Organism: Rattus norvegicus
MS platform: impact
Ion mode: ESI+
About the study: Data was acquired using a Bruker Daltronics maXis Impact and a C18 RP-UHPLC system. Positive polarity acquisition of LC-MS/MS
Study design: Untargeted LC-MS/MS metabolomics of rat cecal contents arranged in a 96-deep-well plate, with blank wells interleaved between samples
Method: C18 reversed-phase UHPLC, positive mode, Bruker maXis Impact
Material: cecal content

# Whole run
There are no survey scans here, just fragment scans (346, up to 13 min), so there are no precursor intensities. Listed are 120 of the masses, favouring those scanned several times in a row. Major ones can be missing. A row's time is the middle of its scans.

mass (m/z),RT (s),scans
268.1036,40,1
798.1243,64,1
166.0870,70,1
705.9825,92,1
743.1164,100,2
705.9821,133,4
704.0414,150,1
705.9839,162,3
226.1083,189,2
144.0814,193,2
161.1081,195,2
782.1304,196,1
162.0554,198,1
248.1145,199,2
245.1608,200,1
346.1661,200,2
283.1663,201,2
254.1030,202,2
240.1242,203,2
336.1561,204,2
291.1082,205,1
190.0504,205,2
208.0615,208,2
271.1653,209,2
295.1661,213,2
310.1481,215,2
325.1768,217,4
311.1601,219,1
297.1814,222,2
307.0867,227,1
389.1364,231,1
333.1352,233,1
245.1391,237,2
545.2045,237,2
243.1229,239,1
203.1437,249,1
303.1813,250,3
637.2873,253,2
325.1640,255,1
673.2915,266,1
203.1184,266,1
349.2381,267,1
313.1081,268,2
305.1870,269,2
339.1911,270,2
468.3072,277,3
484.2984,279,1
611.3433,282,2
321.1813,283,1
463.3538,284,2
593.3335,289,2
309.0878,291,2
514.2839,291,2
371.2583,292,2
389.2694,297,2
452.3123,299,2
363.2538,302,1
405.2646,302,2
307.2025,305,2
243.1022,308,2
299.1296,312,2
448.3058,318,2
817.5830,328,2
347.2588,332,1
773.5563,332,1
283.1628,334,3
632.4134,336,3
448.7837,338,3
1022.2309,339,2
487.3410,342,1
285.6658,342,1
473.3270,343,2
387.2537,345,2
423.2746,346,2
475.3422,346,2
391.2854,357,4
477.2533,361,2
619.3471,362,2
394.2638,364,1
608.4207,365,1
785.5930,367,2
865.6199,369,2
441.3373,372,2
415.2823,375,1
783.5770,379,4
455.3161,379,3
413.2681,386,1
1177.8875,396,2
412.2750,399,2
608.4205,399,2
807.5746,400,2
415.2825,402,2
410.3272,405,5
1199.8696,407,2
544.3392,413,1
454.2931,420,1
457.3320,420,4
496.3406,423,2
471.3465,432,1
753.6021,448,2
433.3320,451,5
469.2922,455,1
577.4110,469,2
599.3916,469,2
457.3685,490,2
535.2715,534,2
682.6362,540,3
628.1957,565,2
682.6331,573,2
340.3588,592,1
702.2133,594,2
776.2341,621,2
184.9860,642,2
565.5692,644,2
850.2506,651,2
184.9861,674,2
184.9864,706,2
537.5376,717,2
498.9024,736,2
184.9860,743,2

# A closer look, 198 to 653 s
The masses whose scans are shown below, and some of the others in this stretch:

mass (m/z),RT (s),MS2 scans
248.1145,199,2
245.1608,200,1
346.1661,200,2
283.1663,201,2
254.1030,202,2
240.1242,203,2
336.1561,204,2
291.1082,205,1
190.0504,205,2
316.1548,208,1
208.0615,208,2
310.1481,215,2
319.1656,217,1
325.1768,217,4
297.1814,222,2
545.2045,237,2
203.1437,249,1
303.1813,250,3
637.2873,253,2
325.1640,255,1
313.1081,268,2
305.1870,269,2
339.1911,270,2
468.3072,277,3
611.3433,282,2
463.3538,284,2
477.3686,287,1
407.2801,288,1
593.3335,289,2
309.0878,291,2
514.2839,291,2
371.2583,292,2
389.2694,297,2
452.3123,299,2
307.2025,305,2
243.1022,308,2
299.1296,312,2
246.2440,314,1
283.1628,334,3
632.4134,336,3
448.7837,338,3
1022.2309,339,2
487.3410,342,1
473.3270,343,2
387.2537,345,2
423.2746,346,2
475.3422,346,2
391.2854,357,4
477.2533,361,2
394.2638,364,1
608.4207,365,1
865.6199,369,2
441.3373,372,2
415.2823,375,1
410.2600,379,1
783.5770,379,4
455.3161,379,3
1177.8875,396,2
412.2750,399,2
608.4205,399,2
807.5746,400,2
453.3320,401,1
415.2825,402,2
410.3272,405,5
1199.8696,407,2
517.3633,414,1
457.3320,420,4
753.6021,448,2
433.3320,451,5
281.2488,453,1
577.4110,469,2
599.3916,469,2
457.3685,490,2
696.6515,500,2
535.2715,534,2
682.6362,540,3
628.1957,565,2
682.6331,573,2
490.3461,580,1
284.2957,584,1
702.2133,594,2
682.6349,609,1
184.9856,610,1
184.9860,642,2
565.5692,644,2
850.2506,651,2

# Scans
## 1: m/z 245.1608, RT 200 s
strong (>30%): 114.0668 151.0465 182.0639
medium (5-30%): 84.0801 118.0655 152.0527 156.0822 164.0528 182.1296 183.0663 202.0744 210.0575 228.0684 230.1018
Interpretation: Likely formula C10H20N4O3 ([M+H]+, ion C10H21N4O3+). Much of the strong signal is not assigned to this ion.

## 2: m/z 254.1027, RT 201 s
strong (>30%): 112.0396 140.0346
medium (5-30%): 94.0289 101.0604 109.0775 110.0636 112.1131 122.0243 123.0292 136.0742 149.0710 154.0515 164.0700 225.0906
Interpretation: Likely formula C12H15NO5 ([M+H]+, ion C12H16NO5+).
Fragment ions: 94.0289: C5H4NO+; 101.0604: C5H9O2+; 112.0396: C5H6NO2+; 122.0243: C6H4NO2+; 140.0346: C6H6NO3+; 164.0700: C9H10NO2+ (C3H6O3 lost)

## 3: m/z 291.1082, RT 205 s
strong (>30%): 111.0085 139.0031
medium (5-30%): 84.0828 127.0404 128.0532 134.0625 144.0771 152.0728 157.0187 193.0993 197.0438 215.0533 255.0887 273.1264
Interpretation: Low-mass fragments fit 144.0771 C5H10N3O2+, 111.0085 C5H3O3+.

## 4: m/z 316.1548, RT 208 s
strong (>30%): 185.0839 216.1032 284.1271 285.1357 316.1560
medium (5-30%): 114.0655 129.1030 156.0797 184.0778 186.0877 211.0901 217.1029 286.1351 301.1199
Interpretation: Low-mass fragments fit 129.1030 C6H13N2O+.

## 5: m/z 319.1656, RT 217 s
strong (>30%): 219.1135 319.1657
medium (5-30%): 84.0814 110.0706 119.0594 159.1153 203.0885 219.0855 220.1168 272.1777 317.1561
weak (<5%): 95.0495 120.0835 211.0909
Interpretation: Ion formula probably C17H23N2O4+.
Fragment ions: 84.0814: C5H10N+; 95.0495: C6H7O+; 219.1135: C12H15N2O2+; 319.1657: precursor

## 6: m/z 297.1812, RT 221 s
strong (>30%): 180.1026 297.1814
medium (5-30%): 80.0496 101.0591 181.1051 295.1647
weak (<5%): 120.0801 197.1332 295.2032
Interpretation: Likely formula C15H24N2O4 ([M+H]+, ion C15H25N2O4+). A better scan would help confirm this.
Fragment ions: 80.0496: C5H6N+; 101.0591: C5H9O2+; 120.0801: C8H10N+; 180.1026: C10H14NO2+; 297.1814: precursor

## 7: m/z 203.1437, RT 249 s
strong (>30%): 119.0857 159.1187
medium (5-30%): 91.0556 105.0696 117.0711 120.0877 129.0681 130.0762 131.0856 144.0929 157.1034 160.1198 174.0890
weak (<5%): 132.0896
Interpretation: The ion is C14H19O+. A better scan would help confirm this.
Fragment ions: 105.0696: C8H9+ (C6H10O lost); 117.0711: C9H9+ (C5H10O lost); 119.0857: C9H11+ (C5H8O lost); 131.0856: C10H11+ (C4H8O lost); 144.0929: C11H12+•

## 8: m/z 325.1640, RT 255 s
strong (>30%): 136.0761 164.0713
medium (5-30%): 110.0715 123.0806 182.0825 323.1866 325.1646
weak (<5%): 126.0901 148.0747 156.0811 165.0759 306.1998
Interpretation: Ion formula probably C15H26NaO6+. This ion alone may not settle the call. Much of the strong signal is not assigned to this ion.

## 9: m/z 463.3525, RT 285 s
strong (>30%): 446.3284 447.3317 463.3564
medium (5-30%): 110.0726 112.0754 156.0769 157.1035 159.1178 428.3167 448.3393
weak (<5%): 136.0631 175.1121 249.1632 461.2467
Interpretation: Ion formula probably C27H47N2O4+. A better scan would help confirm this.
Fragment ions: 112.0754: C6H10NO+; 159.1178: C12H15+; 175.1121: C12H15O+; 249.1632: C19H21+; 428.3167: C27H42NO3+ (H2O + NH3 lost); 446.3284: C27H44NO4+ (NH3 lost); 463.3564: precursor

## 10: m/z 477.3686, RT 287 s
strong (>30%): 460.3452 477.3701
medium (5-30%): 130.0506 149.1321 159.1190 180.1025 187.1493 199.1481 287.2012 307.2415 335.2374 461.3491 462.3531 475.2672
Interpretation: Ion formula probably C28H49N2O4+.
Fragment ions: 130.0506: C5H8NO3+; 149.1321: C11H17+; 180.1025: C10H14NO2+; 187.1493: C14H19+; 199.1481: C15H19+; 287.2012: C19H27O2+; 460.3452: C28H46NO4+ (NH3 lost); 477.3701: precursor

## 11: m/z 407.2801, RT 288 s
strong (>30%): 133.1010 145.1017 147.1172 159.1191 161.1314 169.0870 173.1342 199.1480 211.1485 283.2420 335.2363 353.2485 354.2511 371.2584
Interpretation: The ion is C24H39O5+.
Fragment ions: 133.1010: C10H13+; 145.1017: C11H13+; 147.1172: C11H15+; 169.0870: C9H13O3+; 199.1480: C15H19+; 211.1485: C16H19+; 283.2420: C21H31+; 335.2363: C24H31O+; 353.2485: C24H33O2+ (3 H2O lost); 371.2584: C24H35O3+ (2 H2O lost)

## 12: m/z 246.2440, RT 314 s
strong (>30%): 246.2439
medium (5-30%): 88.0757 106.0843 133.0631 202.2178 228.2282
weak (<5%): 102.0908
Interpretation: The ion is C14H32NO2+. A better scan would help confirm this.

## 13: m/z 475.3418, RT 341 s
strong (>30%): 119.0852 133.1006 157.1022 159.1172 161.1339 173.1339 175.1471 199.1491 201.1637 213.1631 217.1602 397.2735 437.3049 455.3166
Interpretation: Ion formula probably C29H47O5+.
Fragment ions: 119.0852: C9H11+; 133.1006: C10H13+; 157.1022: C12H13+; 159.1172: C12H15+; 199.1491: C15H19+; 201.1637: C15H21+; 217.1602: C15H21O+; 397.2735: C26H37O3+

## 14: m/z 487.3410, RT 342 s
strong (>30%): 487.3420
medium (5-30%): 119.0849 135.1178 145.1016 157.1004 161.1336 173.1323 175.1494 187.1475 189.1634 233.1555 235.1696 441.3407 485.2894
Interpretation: The ion is C30H47O5+. A better scan would help confirm this.
Fragment ions: 119.0849: C9H11+; 135.1178: C10H15+; 145.1016: C11H13+; 161.1336: C12H17+; 173.1323: C13H17+; 175.1494: C13H19+; 189.1634: C14H21+; 235.1696: C15H23O2+; 487.3420: precursor

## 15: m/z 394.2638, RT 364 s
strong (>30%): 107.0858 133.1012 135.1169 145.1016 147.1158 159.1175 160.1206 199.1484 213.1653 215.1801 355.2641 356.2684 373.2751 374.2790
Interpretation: Low-mass fragments fit 159.1175 C12H15+, 145.1016 C11H13+, 135.1169 C10H15+, 133.1012 C10H13+, 107.0858 C8H11+.

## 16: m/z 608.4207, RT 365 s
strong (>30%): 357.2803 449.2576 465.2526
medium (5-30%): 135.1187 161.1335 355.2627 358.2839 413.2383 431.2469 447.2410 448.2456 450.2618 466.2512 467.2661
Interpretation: Low-mass fragments fit 161.1335 C12H17+.

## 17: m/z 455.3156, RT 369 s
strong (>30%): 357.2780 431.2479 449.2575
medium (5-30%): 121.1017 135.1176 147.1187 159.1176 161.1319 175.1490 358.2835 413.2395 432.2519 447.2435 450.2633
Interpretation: Low-mass fragments fit 159.1176 C12H15+, 135.1176 C10H15+, 121.1017 C9H13+.

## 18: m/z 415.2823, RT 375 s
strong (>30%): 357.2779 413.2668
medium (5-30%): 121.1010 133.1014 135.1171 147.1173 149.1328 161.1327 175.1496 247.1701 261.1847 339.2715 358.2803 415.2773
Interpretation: The ion is C24H40NaO4+.
Fragment ions: 121.1010: C9H13+; 133.1014: C10H13+; 135.1171: C10H15+; 147.1173: C11H15+; 149.1328: C11H17+; 161.1327: C12H17+; 247.1701: C16H23O2+; 261.1847: C17H25O2+

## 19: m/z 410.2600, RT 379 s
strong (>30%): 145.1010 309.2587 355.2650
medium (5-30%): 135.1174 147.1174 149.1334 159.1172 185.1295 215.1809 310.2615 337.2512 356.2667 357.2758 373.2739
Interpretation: Low-mass fragments fit 159.1172 C12H15+, 149.1334 C11H17+, 147.1174 C11H15+, 145.1010 C11H13+, 135.1174 C10H15+.

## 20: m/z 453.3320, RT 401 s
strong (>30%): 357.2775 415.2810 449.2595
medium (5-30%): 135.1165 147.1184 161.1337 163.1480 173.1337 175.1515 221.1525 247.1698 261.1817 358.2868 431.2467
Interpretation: Low-mass fragments fit 173.1337 C13H17+, 163.1480 C12H19+, 161.1337 C12H17+, 135.1165 C10H15+.

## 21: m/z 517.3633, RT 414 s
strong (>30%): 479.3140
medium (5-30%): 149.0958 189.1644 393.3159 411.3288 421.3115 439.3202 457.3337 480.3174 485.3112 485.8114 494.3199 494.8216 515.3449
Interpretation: Unknown.

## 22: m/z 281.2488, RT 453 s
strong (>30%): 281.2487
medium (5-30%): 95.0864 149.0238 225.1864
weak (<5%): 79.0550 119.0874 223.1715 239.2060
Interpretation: Likely formula C18H32O2 ([M+H]+, ion C18H33O2+).

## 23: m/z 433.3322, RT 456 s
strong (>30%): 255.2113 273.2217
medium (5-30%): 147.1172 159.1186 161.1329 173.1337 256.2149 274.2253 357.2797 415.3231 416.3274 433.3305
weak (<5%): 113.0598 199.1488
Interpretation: Tentatively Barbourgenin, CC1C2C(CC3C4CCC5CC(O)CCC5(C)C4CCC32C)OC12CCC(CO)CO2 or a related isomer (C27H44O4, [M+H]+).
Fragment ions: 113.0598: C6H9O2+; 147.1172: C11H15+; 161.1329: C12H17+; 173.1337: C13H17+; 199.1488: C15H19+; 255.2113: C19H27+; 273.2217: C19H29O+; 357.2797: C24H37O2+ (C3H8O2 lost); 415.3231: C27H43O3+ (H2O lost); 433.3305: precursor

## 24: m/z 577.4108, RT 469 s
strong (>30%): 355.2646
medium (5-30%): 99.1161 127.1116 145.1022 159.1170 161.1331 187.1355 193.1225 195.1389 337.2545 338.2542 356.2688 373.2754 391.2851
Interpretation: Ion formula probably C34H57O7+.
Fragment ions: 99.1161: C7H15+; 127.1116: C8H15O+; 145.1022: C11H13+; 159.1170: C12H15+; 161.1331: C12H17+; 193.1225: C12H17O2+; 195.1389: C12H19O2+; 355.2646: C24H35O2+; 373.2754: C24H37O3+; 391.2851: C24H39O4+

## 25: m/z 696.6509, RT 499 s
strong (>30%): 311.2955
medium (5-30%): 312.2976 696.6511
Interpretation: Ion formula probably C43H86NO5+.
Ranked candidates for C43H86NO5 [M]+: 2-hydroxyethyl-methyl-bis(2-octadecanoyloxyethyl)azanium, CCCCCCCCCCCCCCCCCC(=O)OCC[N+](C)(CCO)CCOC(=O)CCCCCCCCCCCCCCCCC (0.48); none of these (0.52)
Fragment ions: 311.2955: C20H39O2+; 696.6511: precursor

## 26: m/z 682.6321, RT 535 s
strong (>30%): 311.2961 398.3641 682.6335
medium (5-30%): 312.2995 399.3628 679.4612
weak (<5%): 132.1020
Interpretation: Tentatively CCCCCCCCCCCCCCCCCC(=O)OCCN(CCO)CCOC(=O)CCCCCCCCCCCCCCCCC or a related isomer (C42H83NO5, [M+H]+). Likely class: Fatty Acyls.
Ranked candidates for C42H83NO5 [M+H]+: CCCCCCCCCCCCCCCCCC(=O)OCCN(CCO)CCOC(=O)CCCCCCCCCCCCCCCCC (0.41); none of these (0.59)
Fragment ions: 132.1020: C6H14NO2+; 311.2961: C20H39O2+; 398.3641: C24H48NO3+; 682.6335: precursor

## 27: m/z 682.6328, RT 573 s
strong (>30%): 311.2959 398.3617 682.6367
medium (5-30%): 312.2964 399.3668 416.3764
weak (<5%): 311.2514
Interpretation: Tentatively CCCCCCCCCCCCCCCCCC(=O)OCCN(CCO)CCOC(=O)CCCCCCCCCCCCCCCCC or a related isomer (C42H83NO5, [M+H]+).
Ranked candidates for C42H83NO5 [M+H]+: CCCCCCCCCCCCCCCCCC(=O)OCCN(CCO)CCOC(=O)CCCCCCCCCCCCCCCCC (0.46); none of these (0.54)
Fragment ions: 311.2959: C20H39O2+; 398.3617: C24H48NO3+; 416.3764: C24H50NO4+; 682.6367: precursor

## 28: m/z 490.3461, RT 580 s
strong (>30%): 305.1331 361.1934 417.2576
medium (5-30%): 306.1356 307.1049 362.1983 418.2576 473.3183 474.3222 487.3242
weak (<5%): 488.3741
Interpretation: Ion formula probably C29H49NO3P+. This ion alone may not settle the call.
Fragment ions: 361.1934: C21H30O3P+; 417.2576: C25H38O3P+ (C4H11N lost); 473.3183: C29H46O3P+ (NH3 lost)

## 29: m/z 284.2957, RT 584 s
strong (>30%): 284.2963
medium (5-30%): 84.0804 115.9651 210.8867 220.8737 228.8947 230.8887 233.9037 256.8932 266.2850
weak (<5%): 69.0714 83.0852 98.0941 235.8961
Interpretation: Ion formula probably C18H38NO+.

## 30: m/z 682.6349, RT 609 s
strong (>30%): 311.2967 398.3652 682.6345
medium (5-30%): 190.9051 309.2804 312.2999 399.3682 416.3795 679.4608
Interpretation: Tentatively CCCCCCCCCCCCCCCCCC(=O)OCCN(CCO)CCOC(=O)CCCCCCCCCCCCCCCCC or a related isomer (C42H83NO5, [M+H]+).
Ranked candidates for C42H83NO5 [M+H]+: CCCCCCCCCCCCCCCCCC(=O)OCCN(CCO)CCOC(=O)CCCCCCCCCCCCCCCCC (0.41); none of these (0.59)
Fragment ions: 309.2804: C20H37O2+; 311.2967: C20H39O2+; 398.3652: C24H48NO3+; 682.6345: precursor

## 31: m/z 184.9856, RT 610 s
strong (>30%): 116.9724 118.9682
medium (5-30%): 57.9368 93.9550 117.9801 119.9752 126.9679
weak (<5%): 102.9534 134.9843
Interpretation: Likely inorganic or metal-containing ion.

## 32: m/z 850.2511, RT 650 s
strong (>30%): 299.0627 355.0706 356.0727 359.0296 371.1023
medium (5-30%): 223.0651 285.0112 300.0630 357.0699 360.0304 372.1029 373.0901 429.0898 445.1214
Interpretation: Likely siloxane background ion.

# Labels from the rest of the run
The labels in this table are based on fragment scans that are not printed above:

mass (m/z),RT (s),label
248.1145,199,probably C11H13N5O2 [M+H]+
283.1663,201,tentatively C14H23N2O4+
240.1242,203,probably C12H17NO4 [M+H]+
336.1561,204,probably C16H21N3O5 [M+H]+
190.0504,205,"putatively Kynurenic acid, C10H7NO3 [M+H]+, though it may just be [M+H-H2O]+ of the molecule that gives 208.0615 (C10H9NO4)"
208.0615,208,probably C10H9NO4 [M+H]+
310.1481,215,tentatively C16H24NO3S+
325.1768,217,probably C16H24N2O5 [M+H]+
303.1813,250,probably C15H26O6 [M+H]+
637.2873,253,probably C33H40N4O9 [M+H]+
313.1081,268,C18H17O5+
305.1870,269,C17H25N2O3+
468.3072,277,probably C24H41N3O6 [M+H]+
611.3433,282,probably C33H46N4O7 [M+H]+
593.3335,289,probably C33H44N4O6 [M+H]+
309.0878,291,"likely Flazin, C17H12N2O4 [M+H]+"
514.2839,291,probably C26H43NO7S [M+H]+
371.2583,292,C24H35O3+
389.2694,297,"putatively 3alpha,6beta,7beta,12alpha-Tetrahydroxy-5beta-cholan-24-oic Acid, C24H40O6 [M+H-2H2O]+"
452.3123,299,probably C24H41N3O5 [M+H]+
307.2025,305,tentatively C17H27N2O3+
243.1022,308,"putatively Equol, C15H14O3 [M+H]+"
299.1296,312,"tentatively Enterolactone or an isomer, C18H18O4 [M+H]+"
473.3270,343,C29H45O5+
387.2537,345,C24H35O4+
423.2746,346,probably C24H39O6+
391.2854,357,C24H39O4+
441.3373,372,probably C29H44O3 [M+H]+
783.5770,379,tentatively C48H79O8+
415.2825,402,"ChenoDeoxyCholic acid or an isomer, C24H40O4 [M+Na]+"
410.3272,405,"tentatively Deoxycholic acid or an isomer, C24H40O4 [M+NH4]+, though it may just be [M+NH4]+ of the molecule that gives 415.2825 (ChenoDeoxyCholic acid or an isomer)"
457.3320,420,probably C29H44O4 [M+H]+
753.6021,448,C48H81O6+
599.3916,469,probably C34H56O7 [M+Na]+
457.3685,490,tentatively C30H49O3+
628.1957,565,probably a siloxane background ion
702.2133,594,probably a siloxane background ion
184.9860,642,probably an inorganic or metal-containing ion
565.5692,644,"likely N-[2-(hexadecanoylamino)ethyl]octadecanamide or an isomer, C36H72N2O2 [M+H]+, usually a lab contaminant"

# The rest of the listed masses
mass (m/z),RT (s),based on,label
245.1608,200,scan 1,probably C10H20N4O3 [M+H]+ (the spectrum may be mixed)
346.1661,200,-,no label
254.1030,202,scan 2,probably C12H15NO5 [M+H]+
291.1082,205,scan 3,no label
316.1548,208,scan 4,no label
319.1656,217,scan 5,tentatively C17H23N2O4+
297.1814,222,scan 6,probably C15H24N2O4 [M+H]+
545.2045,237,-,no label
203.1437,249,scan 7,probably C14H19O+
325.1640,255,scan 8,tentatively C15H26NaO6+ (the spectrum may be mixed)
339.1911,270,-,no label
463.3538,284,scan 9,tentatively C27H47N2O4+
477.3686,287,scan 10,tentatively C28H49N2O4+
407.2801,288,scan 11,C24H39O5+
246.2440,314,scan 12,probably C14H32NO2+
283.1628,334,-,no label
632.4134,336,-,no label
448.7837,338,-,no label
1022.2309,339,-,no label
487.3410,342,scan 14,probably C30H47O5+
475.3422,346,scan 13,tentatively C29H47O5+
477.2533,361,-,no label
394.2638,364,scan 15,no label
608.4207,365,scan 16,no label
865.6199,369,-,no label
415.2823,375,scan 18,C24H40NaO4+
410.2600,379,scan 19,no label
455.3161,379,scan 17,no label
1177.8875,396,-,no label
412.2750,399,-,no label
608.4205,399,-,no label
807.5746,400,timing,probably [2M+Na]+ of the molecule that gives 415.2825 (ChenoDeoxyCholic acid or an isomer)
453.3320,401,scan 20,no label
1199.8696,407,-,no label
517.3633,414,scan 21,no label
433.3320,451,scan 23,"tentatively Barbourgenin or an isomer, C27H44O4 [M+H]+"
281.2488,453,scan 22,probably C18H32O2 [M+H]+
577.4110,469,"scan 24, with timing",probably [M+H]+ of the molecule that gives 599.3916 (C34H56O7)
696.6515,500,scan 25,tentatively C43H86NO5+
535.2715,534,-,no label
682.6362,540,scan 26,"tentatively CCCCCCCCCCCCCCCCCC(=O)OCCN(CCO)CCOC(=O)CCCCCCCCCCCCCCCCC or an isomer, C42H83NO5 [M+H]+, usually a lab contaminant"
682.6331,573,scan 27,"tentatively CCCCCCCCCCCCCCCCCC(=O)OCCN(CCO)CCOC(=O)CCCCCCCCCCCCCCCCC or an isomer, C42H83NO5 [M+H]+, usually a lab contaminant"
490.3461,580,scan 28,tentatively C29H49NO3P+
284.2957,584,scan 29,tentatively C18H38NO+
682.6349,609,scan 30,"tentatively CCCCCCCCCCCCCCCCCC(=O)OCCN(CCO)CCOC(=O)CCCCCCCCCCCCCCCCC or an isomer, C42H83NO5 [M+H]+, usually a lab contaminant"
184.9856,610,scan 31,probably an inorganic or metal-containing ion
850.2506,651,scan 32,probably a siloxane background ion

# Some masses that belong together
- At 402 s, 2 masses probably come from one molecule, ChenoDeoxyCholic acid or an isomer (C24H40O4): 415.2825 [M+Na]+ and 807.5746 [2M+Na]+.
- At 469 s, 2 masses probably come from one molecule, C34H56O7: 599.3916 [M+Na]+ and 577.4110 [M+H]+.